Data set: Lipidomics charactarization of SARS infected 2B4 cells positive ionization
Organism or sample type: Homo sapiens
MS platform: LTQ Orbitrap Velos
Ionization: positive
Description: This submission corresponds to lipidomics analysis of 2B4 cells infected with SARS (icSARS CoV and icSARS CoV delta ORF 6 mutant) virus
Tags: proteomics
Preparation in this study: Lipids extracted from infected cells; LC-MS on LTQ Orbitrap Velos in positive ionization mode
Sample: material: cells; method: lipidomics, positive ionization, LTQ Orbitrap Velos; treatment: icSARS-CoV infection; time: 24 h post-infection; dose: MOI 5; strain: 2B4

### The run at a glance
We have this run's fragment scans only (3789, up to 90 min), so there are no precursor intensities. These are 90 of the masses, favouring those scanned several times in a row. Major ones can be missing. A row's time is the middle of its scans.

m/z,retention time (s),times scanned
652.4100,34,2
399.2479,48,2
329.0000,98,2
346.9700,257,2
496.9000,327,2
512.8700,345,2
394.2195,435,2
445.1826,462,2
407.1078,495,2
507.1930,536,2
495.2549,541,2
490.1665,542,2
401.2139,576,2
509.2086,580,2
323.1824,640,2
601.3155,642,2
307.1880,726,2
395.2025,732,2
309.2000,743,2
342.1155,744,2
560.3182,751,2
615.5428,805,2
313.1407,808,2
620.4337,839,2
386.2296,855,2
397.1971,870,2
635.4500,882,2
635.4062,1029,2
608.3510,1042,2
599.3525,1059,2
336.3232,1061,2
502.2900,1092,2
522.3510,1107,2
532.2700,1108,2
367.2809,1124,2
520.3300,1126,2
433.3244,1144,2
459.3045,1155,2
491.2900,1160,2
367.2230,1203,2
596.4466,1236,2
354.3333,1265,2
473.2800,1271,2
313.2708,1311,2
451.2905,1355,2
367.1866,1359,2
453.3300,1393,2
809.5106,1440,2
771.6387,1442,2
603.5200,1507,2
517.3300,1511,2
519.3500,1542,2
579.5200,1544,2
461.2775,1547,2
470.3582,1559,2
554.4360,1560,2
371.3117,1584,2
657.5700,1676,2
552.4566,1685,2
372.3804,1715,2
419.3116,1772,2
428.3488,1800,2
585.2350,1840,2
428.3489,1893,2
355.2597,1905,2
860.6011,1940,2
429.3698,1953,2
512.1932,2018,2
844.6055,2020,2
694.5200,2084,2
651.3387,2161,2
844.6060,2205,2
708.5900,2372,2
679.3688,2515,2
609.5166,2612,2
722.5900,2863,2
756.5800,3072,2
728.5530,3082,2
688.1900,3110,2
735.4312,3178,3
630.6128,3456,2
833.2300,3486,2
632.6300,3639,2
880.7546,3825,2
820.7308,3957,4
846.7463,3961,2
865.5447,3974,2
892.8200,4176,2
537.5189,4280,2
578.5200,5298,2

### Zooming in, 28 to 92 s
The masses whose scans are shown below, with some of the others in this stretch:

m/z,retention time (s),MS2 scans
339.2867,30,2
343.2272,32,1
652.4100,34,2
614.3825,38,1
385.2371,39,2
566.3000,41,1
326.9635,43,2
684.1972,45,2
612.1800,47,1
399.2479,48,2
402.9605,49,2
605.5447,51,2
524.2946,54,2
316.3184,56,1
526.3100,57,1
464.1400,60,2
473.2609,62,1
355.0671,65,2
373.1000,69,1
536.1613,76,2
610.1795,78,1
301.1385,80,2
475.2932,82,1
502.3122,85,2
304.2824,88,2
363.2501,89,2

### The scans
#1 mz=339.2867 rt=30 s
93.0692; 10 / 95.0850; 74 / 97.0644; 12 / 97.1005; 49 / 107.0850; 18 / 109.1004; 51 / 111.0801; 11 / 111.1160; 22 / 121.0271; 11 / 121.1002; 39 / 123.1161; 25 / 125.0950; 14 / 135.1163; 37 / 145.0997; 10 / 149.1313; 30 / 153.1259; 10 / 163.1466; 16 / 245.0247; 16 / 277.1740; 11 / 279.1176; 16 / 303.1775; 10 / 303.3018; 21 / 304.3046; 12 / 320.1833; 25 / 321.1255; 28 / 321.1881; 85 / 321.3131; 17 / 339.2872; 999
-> Composition C21H39O3+; not identified further.
Candidates for C21H38O3 [M+H]+, with the chance of each:
  Glycidyl oleate, CCCCCCCCC=CCCCCCCCC(=O)OCC1CO1: 10%
  none of these: 90%
Assigned peaks:
  339.2872 C21H39O3+ precursor
  163.1466 C12H19+ (C9H20O3 lost)
  153.1259 C10H17O+ (C11H22O2 lost)
  149.1313 C11H17+ (C10H22O3 lost)
  145.0997 C11H13+
  135.1163 C10H15+
  125.0950 C8H13O+
  123.1161 C9H15+
  121.1002 C9H13+
  111.1160 C8H15+
  111.0801 C7H11O+
  109.1004 C8H13+
  107.0850 C8H11+
  97.1005 C7H13+
  97.0644 C6H9O+
  95.0850 C7H11+
  93.0692 C7H9+

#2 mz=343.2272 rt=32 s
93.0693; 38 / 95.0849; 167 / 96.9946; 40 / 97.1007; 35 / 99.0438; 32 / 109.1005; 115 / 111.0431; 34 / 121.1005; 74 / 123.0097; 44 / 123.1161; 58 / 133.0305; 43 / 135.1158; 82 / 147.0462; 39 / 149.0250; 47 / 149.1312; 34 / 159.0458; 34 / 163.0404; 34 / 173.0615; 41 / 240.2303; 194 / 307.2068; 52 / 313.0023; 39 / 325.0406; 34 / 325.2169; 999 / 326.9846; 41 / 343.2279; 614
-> Ranked ion formulas (unconfirmed): C19H35O3S+ 0.81. Under C19H35O3S+: fragment formulas: 325.2169 C19H33O2S+, 307.2068 C19H31OS+, 173.0615 C8H13O2S+, 149.0250 C5H9O3S+, 135.1158 C10H15+, 133.0305 C5H9O2S+, 123.1161 C9H15+, 123.0097 C3H7O3S+, 121.1005 C9H13+, 109.1005 C8H13+, 95.0849 C7H11+. Neutral losses: H2O to 325.2169.

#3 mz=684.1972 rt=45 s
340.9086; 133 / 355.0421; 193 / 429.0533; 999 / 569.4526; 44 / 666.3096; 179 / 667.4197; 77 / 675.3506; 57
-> Likely siloxane background ion. A better scan would help confirm this.

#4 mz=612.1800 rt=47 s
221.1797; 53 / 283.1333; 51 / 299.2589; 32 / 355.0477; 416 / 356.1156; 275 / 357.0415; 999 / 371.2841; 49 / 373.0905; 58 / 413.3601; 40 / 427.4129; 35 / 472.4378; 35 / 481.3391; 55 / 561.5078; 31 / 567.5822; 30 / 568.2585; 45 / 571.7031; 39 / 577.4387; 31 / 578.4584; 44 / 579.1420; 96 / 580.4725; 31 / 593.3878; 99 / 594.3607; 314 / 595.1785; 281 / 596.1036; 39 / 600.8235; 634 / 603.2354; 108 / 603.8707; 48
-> Likely siloxane background ion. A better scan would help confirm this.

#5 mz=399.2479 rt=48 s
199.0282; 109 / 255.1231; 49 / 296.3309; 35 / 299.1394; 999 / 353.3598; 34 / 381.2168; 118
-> Composition C18H40O7P+; not identified further. A better scan would help confirm this. Much of the strong signal is not assigned to this ion.

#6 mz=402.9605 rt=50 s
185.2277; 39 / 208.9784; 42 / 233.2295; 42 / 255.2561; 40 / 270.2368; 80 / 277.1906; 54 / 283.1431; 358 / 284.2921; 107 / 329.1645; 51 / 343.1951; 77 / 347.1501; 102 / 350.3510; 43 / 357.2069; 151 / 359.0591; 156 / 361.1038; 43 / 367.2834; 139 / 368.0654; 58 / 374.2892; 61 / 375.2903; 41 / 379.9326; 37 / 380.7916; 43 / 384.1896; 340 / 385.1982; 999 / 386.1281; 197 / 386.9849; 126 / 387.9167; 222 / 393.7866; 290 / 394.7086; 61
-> Likely inorganic or metal-containing ion. A better scan would help confirm this.

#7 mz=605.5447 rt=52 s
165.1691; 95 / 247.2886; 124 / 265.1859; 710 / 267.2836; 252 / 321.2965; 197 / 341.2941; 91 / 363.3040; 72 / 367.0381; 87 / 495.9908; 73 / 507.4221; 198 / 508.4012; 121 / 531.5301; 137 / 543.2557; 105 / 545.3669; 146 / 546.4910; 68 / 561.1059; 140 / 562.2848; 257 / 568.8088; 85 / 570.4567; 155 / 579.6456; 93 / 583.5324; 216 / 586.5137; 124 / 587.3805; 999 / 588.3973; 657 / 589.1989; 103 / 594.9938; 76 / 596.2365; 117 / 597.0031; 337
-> Composition C39H73O4+; not identified further. A better scan would help confirm this.

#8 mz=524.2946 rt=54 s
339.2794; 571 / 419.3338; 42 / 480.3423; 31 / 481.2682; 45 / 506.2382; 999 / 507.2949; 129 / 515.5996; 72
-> Composition C24H47NO9P+; not identified further. A better scan would help confirm this.

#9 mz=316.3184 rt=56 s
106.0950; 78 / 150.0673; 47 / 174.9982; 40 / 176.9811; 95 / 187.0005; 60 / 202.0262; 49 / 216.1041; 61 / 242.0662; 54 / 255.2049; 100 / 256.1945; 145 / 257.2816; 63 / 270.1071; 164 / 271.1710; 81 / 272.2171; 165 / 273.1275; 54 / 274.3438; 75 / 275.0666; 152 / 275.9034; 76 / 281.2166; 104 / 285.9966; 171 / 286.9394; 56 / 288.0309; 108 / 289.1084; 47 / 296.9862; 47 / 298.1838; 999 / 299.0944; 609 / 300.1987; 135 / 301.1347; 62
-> Best ion formula, uncertain: C19H42NO2+. Much of the strong signal is not assigned to this ion.

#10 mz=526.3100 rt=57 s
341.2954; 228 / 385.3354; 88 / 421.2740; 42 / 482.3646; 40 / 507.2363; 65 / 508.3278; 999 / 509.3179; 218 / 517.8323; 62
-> Best ion formula, uncertain: C24H49NO9P+. Much of the strong signal is not assigned to this ion.

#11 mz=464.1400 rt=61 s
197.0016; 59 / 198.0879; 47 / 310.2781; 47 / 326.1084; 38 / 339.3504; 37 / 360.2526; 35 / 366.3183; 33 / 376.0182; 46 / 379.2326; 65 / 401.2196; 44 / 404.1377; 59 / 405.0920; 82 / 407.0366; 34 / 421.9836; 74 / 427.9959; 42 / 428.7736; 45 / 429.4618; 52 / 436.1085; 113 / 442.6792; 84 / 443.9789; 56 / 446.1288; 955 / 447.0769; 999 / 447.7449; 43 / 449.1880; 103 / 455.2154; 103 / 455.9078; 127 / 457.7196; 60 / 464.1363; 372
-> Neutral losses: H2O to 446.1288, C2H4 to 436.1085.

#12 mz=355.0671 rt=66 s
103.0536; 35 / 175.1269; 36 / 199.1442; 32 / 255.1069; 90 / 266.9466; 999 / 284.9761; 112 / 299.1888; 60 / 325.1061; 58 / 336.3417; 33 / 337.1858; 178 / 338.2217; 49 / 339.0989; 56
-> Likely siloxane background ion. A better scan would help confirm this.

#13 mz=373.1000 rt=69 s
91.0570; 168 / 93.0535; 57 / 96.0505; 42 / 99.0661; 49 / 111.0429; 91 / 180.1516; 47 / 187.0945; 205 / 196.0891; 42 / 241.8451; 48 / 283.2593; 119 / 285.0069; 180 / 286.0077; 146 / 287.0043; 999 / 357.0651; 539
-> Small ions: 111.0429 C6H7O2+, 93.0535 C3H9O3+.

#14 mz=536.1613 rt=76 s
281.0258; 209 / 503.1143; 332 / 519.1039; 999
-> Likely siloxane background ion. A better scan would help confirm this.

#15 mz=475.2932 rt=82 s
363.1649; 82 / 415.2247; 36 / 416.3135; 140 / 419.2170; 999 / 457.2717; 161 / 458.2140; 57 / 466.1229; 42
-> Best ion formula, uncertain: C28H44O4P+. A better scan would help confirm this. Much of the strong signal is not assigned to this ion.

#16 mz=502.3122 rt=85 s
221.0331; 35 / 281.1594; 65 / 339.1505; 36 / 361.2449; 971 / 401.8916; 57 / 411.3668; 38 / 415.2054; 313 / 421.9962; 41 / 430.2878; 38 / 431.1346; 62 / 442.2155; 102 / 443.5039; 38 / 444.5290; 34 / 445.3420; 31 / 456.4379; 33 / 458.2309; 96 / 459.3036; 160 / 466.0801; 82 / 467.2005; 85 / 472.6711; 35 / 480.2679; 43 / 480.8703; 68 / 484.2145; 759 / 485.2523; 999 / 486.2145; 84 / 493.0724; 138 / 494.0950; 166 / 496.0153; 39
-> Best ion formula, uncertain: C29H44NO6+. A better scan would help confirm this. Much of the strong signal is not assigned to this ion.

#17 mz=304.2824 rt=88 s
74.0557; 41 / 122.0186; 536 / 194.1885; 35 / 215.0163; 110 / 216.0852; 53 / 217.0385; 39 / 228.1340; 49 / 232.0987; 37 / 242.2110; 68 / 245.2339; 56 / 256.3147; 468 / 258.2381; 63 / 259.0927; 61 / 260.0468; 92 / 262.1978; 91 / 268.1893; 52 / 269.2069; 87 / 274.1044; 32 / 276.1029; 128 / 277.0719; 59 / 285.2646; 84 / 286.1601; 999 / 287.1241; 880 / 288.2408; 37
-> Composition C17H38NO3+; not identified further. A better scan would help confirm this. Much of the strong signal is not assigned to this ion.

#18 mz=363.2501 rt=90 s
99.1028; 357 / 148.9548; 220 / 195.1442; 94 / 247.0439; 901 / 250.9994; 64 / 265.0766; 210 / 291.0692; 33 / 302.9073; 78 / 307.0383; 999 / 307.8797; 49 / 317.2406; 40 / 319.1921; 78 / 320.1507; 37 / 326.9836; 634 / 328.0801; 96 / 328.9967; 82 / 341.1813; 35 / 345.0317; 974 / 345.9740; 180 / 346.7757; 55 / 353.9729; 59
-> Best ion formula, uncertain: C22H35O4+. A better scan would help confirm this. Much of the strong signal is not assigned to this ion.

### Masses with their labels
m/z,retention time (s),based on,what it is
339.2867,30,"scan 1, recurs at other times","C21H39O3+ (perhaps background, or a peak's tail)"
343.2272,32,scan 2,unlabelled
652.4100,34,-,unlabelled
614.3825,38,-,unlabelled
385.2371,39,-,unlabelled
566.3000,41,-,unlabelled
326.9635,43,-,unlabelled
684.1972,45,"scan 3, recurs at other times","probably a siloxane background ion (perhaps background, or a peak's tail)"
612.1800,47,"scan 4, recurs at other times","probably a siloxane background ion (perhaps background, or a peak's tail)"
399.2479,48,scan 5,probably C18H40O7P+ (the spectrum may be mixed)
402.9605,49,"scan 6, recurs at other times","probably an inorganic or metal-containing ion (perhaps background, or a peak's tail)"
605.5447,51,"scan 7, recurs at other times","probably C39H73O4+ (perhaps background, or a peak's tail)"
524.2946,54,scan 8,probably C24H47NO9P+
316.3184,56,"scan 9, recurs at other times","tentatively C19H42NO2+ (the spectrum may be mixed) (perhaps background, or a peak's tail)"
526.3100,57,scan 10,tentatively C24H49NO9P+ (the spectrum may be mixed)
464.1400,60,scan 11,unlabelled
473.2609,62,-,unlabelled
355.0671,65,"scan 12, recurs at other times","probably a siloxane background ion (perhaps background, or a peak's tail)"
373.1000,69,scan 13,unlabelled
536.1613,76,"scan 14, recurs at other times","probably a siloxane background ion (perhaps background, or a peak's tail)"
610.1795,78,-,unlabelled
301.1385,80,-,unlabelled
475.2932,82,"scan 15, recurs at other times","tentatively C28H44O4P+ (the spectrum may be mixed) (perhaps background, or a peak's tail)"
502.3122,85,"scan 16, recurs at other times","tentatively C29H44NO6+ (the spectrum may be mixed) (perhaps background, or a peak's tail)"
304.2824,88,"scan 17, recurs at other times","probably C17H38NO3+ (the spectrum may be mixed) (perhaps background, or a peak's tail)"
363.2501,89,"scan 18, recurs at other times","tentatively C22H35O4+ (the spectrum may be mixed) (perhaps background, or a peak's tail)"